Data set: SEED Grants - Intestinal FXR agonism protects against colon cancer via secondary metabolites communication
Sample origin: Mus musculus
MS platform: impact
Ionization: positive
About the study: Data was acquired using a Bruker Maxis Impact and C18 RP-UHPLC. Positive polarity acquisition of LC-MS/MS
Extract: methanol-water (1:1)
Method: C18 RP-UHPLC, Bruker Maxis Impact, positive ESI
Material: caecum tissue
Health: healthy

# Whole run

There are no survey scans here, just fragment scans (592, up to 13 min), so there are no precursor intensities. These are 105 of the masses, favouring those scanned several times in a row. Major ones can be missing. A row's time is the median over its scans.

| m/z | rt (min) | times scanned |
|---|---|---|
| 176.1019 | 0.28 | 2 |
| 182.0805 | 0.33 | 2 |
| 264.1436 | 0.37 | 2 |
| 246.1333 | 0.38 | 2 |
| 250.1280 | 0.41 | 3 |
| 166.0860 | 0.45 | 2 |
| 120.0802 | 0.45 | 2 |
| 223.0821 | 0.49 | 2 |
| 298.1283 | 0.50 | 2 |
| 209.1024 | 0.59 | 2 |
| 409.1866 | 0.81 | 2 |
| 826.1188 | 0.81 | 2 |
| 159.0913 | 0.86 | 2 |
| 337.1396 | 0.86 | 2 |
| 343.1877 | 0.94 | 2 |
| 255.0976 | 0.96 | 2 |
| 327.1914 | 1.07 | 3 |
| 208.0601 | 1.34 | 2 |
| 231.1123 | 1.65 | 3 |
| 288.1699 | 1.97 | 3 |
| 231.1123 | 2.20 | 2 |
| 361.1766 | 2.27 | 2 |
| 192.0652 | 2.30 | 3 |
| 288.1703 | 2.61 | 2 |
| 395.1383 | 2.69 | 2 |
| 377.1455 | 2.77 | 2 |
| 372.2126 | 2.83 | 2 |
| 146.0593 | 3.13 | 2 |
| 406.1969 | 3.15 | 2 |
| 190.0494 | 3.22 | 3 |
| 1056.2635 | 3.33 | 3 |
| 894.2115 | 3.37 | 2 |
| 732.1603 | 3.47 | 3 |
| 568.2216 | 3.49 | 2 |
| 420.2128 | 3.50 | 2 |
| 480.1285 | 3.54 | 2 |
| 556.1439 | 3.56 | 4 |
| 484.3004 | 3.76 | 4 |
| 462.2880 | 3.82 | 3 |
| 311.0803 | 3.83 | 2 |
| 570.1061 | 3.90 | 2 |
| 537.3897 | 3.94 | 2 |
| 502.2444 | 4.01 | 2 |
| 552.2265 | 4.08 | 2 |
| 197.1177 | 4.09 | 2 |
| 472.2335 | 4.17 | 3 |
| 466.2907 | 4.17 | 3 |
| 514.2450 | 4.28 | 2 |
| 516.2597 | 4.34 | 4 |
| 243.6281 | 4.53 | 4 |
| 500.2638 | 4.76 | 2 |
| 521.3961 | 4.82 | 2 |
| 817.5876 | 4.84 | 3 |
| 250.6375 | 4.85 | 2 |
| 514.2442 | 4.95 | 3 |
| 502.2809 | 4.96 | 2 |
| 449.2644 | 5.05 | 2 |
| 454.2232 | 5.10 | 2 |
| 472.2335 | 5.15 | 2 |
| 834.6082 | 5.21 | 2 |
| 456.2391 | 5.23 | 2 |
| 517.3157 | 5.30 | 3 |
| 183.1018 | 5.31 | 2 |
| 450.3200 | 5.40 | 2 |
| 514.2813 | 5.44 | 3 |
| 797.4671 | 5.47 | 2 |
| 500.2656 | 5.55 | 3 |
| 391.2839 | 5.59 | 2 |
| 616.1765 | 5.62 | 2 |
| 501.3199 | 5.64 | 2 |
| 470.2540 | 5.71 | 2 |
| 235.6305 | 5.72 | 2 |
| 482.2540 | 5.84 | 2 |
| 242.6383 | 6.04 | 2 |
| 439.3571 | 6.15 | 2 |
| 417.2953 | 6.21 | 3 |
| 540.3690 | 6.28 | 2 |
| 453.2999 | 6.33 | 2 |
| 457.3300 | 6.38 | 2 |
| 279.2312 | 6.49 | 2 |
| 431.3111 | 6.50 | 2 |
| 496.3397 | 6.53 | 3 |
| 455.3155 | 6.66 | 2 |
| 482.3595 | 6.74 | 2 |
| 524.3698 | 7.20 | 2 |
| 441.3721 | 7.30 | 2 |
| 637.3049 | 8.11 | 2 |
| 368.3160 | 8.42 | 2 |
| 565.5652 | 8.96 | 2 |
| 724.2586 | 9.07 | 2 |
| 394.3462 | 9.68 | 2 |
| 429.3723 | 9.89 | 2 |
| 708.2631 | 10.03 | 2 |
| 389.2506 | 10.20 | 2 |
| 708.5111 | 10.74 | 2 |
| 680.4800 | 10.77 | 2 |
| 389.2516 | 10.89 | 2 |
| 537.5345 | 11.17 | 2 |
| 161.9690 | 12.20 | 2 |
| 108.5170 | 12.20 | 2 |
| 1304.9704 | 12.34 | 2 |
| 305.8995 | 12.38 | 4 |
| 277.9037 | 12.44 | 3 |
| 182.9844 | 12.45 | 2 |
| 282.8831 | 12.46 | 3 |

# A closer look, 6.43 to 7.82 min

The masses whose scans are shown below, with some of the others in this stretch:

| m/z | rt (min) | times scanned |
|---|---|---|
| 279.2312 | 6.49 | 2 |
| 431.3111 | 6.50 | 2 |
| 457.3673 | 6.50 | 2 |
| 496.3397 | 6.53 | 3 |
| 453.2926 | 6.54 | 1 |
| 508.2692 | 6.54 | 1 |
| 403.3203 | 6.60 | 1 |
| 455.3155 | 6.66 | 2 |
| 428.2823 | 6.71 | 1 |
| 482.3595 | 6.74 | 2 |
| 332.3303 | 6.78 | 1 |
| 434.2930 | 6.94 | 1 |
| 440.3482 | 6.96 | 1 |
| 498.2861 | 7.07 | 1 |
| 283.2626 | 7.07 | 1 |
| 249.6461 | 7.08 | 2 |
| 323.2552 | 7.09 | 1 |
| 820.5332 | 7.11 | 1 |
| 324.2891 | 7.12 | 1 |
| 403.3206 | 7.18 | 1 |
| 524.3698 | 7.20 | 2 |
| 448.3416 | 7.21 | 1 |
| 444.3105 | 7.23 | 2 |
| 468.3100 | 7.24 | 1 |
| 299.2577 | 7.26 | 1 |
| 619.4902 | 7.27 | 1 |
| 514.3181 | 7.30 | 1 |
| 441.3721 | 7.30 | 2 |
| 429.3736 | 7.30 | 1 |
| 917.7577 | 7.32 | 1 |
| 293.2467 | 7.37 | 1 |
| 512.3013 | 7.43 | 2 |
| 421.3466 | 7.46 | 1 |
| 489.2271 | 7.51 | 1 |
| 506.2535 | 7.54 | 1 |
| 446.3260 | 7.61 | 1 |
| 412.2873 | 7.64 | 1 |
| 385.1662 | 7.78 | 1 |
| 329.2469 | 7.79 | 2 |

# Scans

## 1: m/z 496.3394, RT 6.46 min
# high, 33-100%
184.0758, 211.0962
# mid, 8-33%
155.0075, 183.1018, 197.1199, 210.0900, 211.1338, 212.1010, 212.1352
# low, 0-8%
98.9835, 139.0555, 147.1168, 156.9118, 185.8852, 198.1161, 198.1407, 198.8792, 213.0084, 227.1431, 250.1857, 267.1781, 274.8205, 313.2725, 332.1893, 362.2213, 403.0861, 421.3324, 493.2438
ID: Ion formula probably C24H51NO7P+.
Peak formulas, by exact mass: 98.9835 H4O4P+; 147.1168 C11H15+; 184.0758 C12H10NO+; 197.1199 C14H15N+•; 211.0962 C11H15O4+; 211.1338 C15H17N+•; 227.1431 C16H19O+; 313.2725 C19H37O3+ loss of C5H14NO4P

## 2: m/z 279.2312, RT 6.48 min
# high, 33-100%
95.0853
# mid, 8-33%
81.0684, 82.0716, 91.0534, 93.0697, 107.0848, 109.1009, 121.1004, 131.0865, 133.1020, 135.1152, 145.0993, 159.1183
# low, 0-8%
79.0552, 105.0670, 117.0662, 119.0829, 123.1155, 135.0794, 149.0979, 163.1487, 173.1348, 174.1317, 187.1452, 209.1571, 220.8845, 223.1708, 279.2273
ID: Ion formula C18H31O2+; adduct and structure open. A better scan would help confirm this.
Peak formulas, by exact mass: 91.0534 C7H7+ loss of C11H24O2; 93.0697 C7H9+ loss of C11H22O2; 95.0853 C7H11+ loss of C11H20O2; 107.0848 C8H11+ loss of C10H20O2; 109.1009 C8H13+ loss of C10H18O2; 121.1004 C9H13+ loss of C9H18O2; 123.1155 C9H15+ loss of C9H16O2; 135.0794 C9H11O+ loss of C9H20O

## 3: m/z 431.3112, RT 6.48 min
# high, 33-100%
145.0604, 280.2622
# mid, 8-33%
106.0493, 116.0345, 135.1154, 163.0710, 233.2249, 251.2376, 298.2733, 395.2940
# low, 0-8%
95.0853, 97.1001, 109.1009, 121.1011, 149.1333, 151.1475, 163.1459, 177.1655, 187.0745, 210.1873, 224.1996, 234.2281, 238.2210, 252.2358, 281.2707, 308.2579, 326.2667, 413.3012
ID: Tentatively N-3-hydroxy-13-methyl-hexadecanoyl glycyl-serine, CC(C)CCCCCCCCCCCC(O)CC(=O)NCC(=O)NC(CO)C(=O)O or a related isomer (C22H42N2O6, [M+H]+). Likely class: Carboxylic acids and derivatives.
Peak formulas, by exact mass: 97.1001 C7H13+; 106.0493 C3H8NO3+; 109.1009 C8H13+; 116.0345 C4H6NO3+; 121.1011 C9H13+; 135.1154 C10H15+; 145.0604 C5H9N2O3+; 163.0710 C5H11N2O4+; 233.2249 C17H29+ loss of C5H14N2O6; 280.2622 C18H34NO+ loss of C4H9NO5; 298.2733 C18H36NO2+ loss of C4H7NO4; 326.2667 C19H36NO3+ loss of C3H7NO3

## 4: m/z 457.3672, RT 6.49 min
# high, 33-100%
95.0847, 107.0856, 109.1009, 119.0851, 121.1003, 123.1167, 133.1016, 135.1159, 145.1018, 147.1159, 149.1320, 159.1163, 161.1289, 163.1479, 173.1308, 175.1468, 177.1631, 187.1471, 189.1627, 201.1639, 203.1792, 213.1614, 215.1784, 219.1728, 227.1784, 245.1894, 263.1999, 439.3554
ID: Ion formula C30H49O3+; adduct and structure open.
Peak formulas, by exact mass: 95.0847 C7H11+; 107.0856 C8H11+; 109.1009 C8H13+; 119.0851 C9H11+; 121.1003 C9H13+; 123.1167 C9H15+; 135.1159 C10H15+; 147.1159 C11H15+; 149.1320 C11H17+; 159.1163 C12H15+; 163.1479 C12H19+; 173.1308 C13H17+; 175.1468 C13H19+; 177.1631 C13H21+; 187.1471 C14H19+; 189.1627 C14H21+; 201.1639 C15H21+; 203.1792 C15H23+; 215.1784 C16H23+; 219.1728 C15H23O+; 227.1784 C17H23+; 245.1894 C17H25O+; 263.1999 C17H27O2+ loss of C13H22O; 439.3554 C30H47O2+ loss of H2O

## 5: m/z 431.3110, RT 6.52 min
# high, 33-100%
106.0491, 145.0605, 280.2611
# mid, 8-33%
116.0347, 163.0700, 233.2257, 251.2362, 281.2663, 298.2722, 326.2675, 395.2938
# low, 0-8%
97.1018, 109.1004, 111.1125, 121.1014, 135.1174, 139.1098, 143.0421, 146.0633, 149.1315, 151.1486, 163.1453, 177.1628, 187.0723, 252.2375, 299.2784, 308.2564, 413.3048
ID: Tentatively N-3-hydroxy-13-methyl-hexadecanoyl glycyl-serine, CC(C)CCCCCCCCCCCC(O)CC(=O)NCC(=O)NC(CO)C(=O)O or a related isomer (C22H42N2O6, [M+H]+). Likely class: Carboxylic acids and derivatives.
Peak formulas, by exact mass: 106.0491 C3H8NO3+; 109.1004 C8H13+; 116.0347 C4H6NO3+; 121.1014 C9H13+; 145.0605 C5H9N2O3+; 149.1315 C11H17+; 163.0700 C5H11N2O4+; 177.1628 C13H21+; 233.2257 C17H29+ loss of C5H14N2O6; 251.2362 C17H31O+ loss of C5H12N2O5; 280.2611 C18H34NO+ loss of C4H9NO5; 298.2722 C18H36NO2+ loss of C4H7NO4; 308.2564 C19H34NO2+ loss of C3H9NO4; 326.2675 C19H36NO3+ loss of C3H7NO3

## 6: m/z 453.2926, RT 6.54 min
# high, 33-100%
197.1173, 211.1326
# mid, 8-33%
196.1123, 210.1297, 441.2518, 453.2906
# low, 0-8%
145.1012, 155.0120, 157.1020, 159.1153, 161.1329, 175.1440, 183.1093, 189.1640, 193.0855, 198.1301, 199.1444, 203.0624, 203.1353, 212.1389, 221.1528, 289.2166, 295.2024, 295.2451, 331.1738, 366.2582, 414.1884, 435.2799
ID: Elutes with scan 3, and together they fit one molecule, C22H42N2O6, as [M+H]+ there and [M+Na]+ here. Tentatively N-3-hydroxy-13-methyl-hexadecanoyl glycyl-serine, CC(C)CCCCCCCCCCCC(O)CC(=O)NCC(=O)NC(CO)C(=O)O or a related isomer (C22H42N2O6, [M+Na]+). Likely class: Carboxylic acids and derivatives. Another ion of the same compound would help confirm this.
Peak formulas, by exact mass: 159.1153 C12H15+; 196.1123 C14H14N+; 197.1173 C11H17O3+; 211.1326 C12H19O3+; 366.2582 C19H37NNaO4+ loss of C3H5NO2; 453.2906 C22H42N2NaO6+ precursor

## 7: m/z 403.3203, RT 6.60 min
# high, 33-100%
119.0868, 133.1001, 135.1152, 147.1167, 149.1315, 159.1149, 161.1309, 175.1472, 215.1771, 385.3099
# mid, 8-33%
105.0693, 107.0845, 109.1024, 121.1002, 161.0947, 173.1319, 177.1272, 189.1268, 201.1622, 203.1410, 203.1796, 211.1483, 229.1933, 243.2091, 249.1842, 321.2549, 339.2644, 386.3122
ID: Ion formula C26H43O3+; adduct and structure open. Likely class: Steroids and steroid derivatives.
Peak formulas, by exact mass: 105.0693 C8H9+; 107.0845 C8H11+; 121.1002 C9H13+; 133.1001 C10H13+; 147.1167 C11H15+; 149.1315 C11H17+; 161.0947 C11H13O+; 161.1309 C12H17+; 173.1319 C13H17+; 175.1472 C13H19+; 177.1272 C12H17O+; 189.1268 C13H17O+; 201.1622 C15H21+; 203.1796 C15H23+; 211.1483 C16H19+; 229.1933 C17H25+ loss of C9H18O3; 243.2091 C18H27+ loss of C8H16O3; 249.1842 C16H25O2+ loss of C10H18O; 321.2549 C24H33+; 385.3099 C26H41O2+ loss of H2O

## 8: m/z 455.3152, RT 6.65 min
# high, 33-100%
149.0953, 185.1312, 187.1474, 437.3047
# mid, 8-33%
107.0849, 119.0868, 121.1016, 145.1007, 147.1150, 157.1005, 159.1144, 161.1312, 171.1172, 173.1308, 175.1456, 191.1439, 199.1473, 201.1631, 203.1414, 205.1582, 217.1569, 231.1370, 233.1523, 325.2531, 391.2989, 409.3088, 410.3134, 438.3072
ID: Ion formula C29H43O4+; adduct and structure open.
Peak formulas, by exact mass: 107.0849 C8H11+; 121.1016 C9H13+; 145.1007 C11H13+; 149.0953 C10H13O+; 157.1005 C12H13+; 161.1312 C12H17+; 173.1308 C13H17+; 185.1312 C14H17+; 187.1474 C14H19+; 199.1473 C15H19+; 201.1631 C15H21+; 203.1414 C14H19O+; 205.1582 C14H21O+; 217.1569 C15H21O+; 231.1370 C15H19O2+; 233.1523 C15H21O2+; 391.2989 C28H39O+ loss of CH2O2 + H2O; 409.3088 C28H41O2+ loss of CH2O2; 437.3047 C29H41O3+ loss of H2O

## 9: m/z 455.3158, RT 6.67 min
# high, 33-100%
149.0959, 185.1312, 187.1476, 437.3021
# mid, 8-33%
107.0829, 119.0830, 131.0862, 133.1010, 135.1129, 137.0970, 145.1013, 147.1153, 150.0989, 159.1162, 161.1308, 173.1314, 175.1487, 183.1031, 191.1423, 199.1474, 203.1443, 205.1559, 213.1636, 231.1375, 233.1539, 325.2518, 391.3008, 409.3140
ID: Ion C29H43O4+, likely [M+H]+ of C29H42O4; structure open.
Peak formulas, by exact mass: 133.1010 C10H13+; 145.1013 C11H13+; 147.1153 C11H15+; 149.0959 C10H13O+; 159.1162 C12H15+; 161.1308 C12H17+; 173.1314 C13H17+; 185.1312 C14H17+; 187.1476 C14H19+; 191.1423 C13H19O+; 199.1474 C15H19+; 213.1636 C16H21+; 231.1375 C15H19O2+; 233.1539 C15H21O2+; 325.2518 C23H33O+ loss of C6H10O3; 437.3021 C29H41O3+ loss of H2O

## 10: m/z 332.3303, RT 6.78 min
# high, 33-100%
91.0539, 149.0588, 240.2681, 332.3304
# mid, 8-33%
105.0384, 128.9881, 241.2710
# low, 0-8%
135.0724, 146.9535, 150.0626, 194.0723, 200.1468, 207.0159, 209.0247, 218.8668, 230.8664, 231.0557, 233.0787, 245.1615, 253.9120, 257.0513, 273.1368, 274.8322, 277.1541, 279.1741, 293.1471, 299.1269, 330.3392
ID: Tentatively Benzyl-dimethyl-tetradecylammonium, CCCCCCCCCCCCCC[N+](C)(C)Cc1ccccc1 or a related isomer (C23H42N, [M]+). Likely class: Benzene and substituted derivatives. A better scan would help confirm this.
Peak formulas, by exact mass: 91.0539 C7H7+; 240.2681 C16H34N+ loss of C7H8; 332.3304 C23H42N+ precursor

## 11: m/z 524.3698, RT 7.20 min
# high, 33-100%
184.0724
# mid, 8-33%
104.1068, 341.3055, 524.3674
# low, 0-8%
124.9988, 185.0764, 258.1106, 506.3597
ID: LPC 18:0, C26H54NO7P, [M+H]+; lysophosphatidylcholine by its class-specific fragments.
Peak formulas, by exact mass: 104.1068 C5H14NO+; 124.9988 C2H6O4P+; 184.0724 C5H15NO4P+; 506.3597 C26H53NO6P+ loss of H2O; 524.3674 C26H55NO7P+ precursor

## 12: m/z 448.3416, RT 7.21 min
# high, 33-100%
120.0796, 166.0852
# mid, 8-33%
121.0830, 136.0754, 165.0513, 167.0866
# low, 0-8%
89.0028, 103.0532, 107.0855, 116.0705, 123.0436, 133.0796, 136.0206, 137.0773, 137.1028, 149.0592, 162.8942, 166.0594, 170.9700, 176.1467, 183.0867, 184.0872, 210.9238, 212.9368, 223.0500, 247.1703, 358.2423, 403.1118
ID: Ion formula C27H46NO4+; adduct and structure open. Likely class: Carboxylic acids and derivatives.
Peak formulas, by exact mass: 103.0532 C8H7+; 120.0796 C8H10N+; 136.0754 C8H10NO+; 149.0592 C9H9O2+; 166.0852 C9H12NO2+

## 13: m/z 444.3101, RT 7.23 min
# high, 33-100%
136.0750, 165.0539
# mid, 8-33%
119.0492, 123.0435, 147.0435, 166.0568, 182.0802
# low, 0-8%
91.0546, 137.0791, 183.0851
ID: Lipid FA 18:2 amide of tyrosine (C27H41NO4, [M+H]+), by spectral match. Compound class: N-acyl amide.
Peak formulas, by exact mass: 91.0546 C7H7+; 119.0492 C8H7O+; 123.0435 C7H7O2+; 136.0750 C8H10NO+; 147.0435 C9H7O2+; 165.0539 C9H9O3+; 182.0802 C9H12NO3+

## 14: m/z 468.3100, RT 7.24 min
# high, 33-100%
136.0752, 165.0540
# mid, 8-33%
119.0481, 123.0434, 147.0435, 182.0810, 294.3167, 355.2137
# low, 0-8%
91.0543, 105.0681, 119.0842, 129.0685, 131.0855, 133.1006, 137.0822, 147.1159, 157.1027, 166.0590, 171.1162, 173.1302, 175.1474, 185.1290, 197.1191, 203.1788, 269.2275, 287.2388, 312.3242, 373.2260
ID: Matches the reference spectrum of FA 20:4 amide of tyrosine: C29H41NO4, ion [M+H]+. The chain is known only by its carbons and double bonds. Class: N-acyl amide.
Peak formulas, by exact mass: 91.0543 C7H7+; 119.0481 C8H7O+; 119.0842 C9H11+; 123.0434 C7H7O2+; 129.0685 C10H9+; 131.0855 C10H11+; 133.1006 C10H13+; 136.0752 C8H10NO+; 147.0435 C9H7O2+; 147.1159 C11H15+; 165.0540 C9H9O3+; 171.1162 C13H15+; 175.1474 C13H19+; 182.0810 C9H12NO3+; 203.1788 C15H23+

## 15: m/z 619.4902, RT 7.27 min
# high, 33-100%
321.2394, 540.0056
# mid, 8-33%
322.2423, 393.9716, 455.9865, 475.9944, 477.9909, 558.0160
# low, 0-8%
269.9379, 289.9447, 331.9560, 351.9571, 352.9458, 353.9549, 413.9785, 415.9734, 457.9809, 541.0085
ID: Ion formula C36H68NaO6+; adduct and structure open. Some main peaks are unassigned, so the spectrum may be mixed.

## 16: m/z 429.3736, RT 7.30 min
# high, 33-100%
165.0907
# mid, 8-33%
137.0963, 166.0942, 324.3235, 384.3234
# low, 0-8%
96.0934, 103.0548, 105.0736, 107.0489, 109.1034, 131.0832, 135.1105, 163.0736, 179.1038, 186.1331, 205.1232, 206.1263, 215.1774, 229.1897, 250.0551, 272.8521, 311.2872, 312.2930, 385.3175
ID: By mass alone: 137.0963 C9H13O+. Tentative formulas, best first: C29H49O2+, score 0.29. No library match.

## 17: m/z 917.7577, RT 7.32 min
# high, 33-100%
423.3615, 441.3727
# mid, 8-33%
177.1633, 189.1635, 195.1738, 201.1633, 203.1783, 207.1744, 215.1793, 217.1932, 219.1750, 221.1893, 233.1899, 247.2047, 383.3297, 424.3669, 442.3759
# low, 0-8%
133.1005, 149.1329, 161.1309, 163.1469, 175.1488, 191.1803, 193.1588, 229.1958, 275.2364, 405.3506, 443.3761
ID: Ion formula C60H101O6+; adduct and structure open. Likely class: Prenol lipids.
Peak formulas, by exact mass: 133.1005 C10H13+; 161.1309 C12H17+; 163.1469 C12H19+; 177.1633 C13H21+; 189.1635 C14H21+; 193.1588 C13H21O+; 195.1738 C13H23O+; 201.1633 C15H21+; 203.1783 C15H23+; 207.1744 C14H23O+; 215.1793 C16H23+; 217.1932 C16H25+; 221.1893 C15H25O+; 233.1899 C16H25O+; 247.2047 C17H27O+; 275.2364 C19H31O+; 383.3297 C27H43O+; 405.3506 C30H45+; 423.3615 C30H47O+; 441.3727 C30H49O2+

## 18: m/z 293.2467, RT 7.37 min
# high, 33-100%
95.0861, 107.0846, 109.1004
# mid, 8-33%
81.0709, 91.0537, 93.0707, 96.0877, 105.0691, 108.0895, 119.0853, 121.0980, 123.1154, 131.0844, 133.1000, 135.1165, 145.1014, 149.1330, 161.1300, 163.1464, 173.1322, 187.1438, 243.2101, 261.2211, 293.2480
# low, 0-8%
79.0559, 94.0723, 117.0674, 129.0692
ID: Ion C19H33O2+, likely [M+H]+ of C19H32O2; structure open. Likely class: Fatty Acyls.
Peak formulas, by exact mass: 91.0537 C7H7+; 95.0861 C7H11+ loss of C12H22O2; 105.0691 C8H9+ loss of C11H24O2; 107.0846 C8H11+ loss of C11H22O2; 109.1004 C8H13+ loss of C11H20O2; 119.0853 C9H11+ loss of C10H22O2; 123.1154 C9H15+ loss of C10H18O2; 129.0692 C10H9+; 131.0844 C10H11+; 133.1000 C10H13+ loss of C9H20O2; 135.1165 C10H15+ loss of C9H18O2; 145.1014 C11H13+; 243.2101 C18H27+; 261.2211 C18H29O+ loss of CH4O; 293.2480 C19H33O2+ precursor

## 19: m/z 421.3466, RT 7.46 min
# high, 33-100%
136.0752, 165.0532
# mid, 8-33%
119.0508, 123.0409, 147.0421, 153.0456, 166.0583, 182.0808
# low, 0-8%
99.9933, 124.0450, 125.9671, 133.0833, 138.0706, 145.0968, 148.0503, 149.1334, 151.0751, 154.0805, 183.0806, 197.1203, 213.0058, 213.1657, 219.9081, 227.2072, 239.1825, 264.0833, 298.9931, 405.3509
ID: Ion formula probably C30H45O+. A better scan would help confirm this. Some main peaks are unassigned, so the spectrum may be mixed.

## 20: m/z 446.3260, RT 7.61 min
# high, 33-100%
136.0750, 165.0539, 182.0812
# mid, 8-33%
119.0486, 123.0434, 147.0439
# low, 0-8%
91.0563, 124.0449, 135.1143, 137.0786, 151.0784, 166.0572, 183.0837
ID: Ion formula C27H44NO4+; adduct and structure open. Likely class: Carboxylic acids and derivatives.
Peak formulas, by exact mass: 119.0486 C8H7O+; 123.0434 C7H7O2+; 136.0750 C8H10NO+; 147.0439 C9H7O2+; 165.0539 C9H9O3+; 182.0812 C9H12NO3+

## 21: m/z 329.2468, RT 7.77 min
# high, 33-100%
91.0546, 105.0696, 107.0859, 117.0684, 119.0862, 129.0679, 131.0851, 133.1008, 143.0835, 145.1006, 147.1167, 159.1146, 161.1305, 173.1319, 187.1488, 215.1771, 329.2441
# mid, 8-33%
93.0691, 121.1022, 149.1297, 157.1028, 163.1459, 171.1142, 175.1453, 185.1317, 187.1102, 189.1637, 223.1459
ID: Ion formula C22H33O2+; adduct and structure open. A better scan would help confirm this.
Peak formulas, by exact mass: 91.0546 C7H7+; 93.0691 C7H9+; 105.0696 C8H9+; 107.0859 C8H11+; 117.0684 C9H9+; 131.0851 C10H11+ loss of C12H22O2; 133.1008 C10H13+ loss of C12H20O2; 145.1006 C11H13+ loss of C11H20O2; 147.1167 C11H15+ loss of C11H18O2; 173.1319 C13H17+ loss of C9H16O2; 185.1317 C14H17+ loss of C8H16O2; 187.1102 C13H15O+ loss of C9H18O; 189.1637 C14H21+ loss of C8H12O2; 329.2441 C22H33O2+ precursor

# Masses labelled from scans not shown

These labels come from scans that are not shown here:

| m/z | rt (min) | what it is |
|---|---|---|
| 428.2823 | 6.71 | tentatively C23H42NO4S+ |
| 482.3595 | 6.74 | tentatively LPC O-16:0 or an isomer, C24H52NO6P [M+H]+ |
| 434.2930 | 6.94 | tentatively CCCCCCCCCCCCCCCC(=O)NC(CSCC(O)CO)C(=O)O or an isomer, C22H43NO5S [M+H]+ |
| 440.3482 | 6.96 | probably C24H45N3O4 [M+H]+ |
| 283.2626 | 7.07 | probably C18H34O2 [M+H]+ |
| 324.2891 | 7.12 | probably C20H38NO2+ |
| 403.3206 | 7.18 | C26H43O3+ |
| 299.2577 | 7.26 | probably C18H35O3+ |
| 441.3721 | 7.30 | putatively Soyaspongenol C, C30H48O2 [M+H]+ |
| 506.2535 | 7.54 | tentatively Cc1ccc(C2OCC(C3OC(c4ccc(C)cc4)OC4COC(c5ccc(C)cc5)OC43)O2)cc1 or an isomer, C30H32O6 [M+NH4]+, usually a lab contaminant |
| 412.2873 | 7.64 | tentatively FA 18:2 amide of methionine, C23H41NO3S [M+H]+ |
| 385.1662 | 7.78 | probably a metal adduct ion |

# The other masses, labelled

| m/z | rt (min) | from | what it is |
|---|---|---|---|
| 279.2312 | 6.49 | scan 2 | probably C18H31O2+ |
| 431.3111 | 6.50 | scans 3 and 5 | tentatively N-3-hydroxy-13-methyl-hexadecanoyl glycyl-serine or an isomer, C22H42N2O6 [M+H]+ |
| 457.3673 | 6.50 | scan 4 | C30H49O3+ |
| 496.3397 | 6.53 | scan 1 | tentatively C24H51NO7P+ |
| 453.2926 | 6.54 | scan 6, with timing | probably [M+Na]+ of the molecule that gives 431.3111 (C22H42N2O6) |
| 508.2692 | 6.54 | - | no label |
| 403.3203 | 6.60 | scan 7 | C26H43O3+ |
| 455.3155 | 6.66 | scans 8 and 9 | probably C29H42O4 [M+H]+ |
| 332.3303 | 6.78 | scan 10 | tentatively Benzyl-dimethyl-tetradecylammonium or an isomer, C23H42N [M]+, usually a lab contaminant |
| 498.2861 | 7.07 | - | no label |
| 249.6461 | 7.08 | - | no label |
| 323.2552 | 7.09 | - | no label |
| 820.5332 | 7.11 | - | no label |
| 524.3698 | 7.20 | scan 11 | LPC 18:0, C26H54NO7P [M+H]+ |
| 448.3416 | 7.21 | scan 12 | C27H46NO4+ |
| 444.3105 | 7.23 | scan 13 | putatively FA 18:2 amide of tyrosine, C27H41NO4 [M+H]+ |
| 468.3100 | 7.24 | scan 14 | putatively FA 20:4 amide of tyrosine, C29H41NO4 [M+H]+ |
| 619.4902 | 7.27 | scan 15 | probably C36H68NaO6+ (the spectrum may be mixed) |
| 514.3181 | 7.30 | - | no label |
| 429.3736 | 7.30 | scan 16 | no label |
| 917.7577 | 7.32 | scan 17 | C60H101O6+ |
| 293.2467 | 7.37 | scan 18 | probably C19H32O2 [M+H]+ |
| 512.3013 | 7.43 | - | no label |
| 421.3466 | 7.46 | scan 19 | tentatively C30H45O+ (the spectrum may be mixed) |
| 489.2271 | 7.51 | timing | probably [M+H]+ of the molecule that gives 506.2535 (C30H32O6), usually a lab contaminant |
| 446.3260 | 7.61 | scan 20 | C27H44NO4+ |
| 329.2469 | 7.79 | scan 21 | probably C22H33O2+ |

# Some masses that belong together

- At 6.50 min, 2 masses probably come from one molecule, tentatively N-3-hydroxy-13-methyl-hexadecanoyl glycyl-serine or an isomer (C22H42N2O6): 431.3111 [M+H]+ and 453.2926 [M+Na]+.
- At 7.54 min, 2 masses probably come from one molecule, tentatively Cc1ccc(C2OCC(C3OC(c4ccc(C)cc4)OC4COC(c5ccc(C)cc5)OC43)O2)cc1 or an isomer (C30H32O6), usually a lab contaminant: 506.2535 [M+NH4]+ and 489.2271 [M+H]+.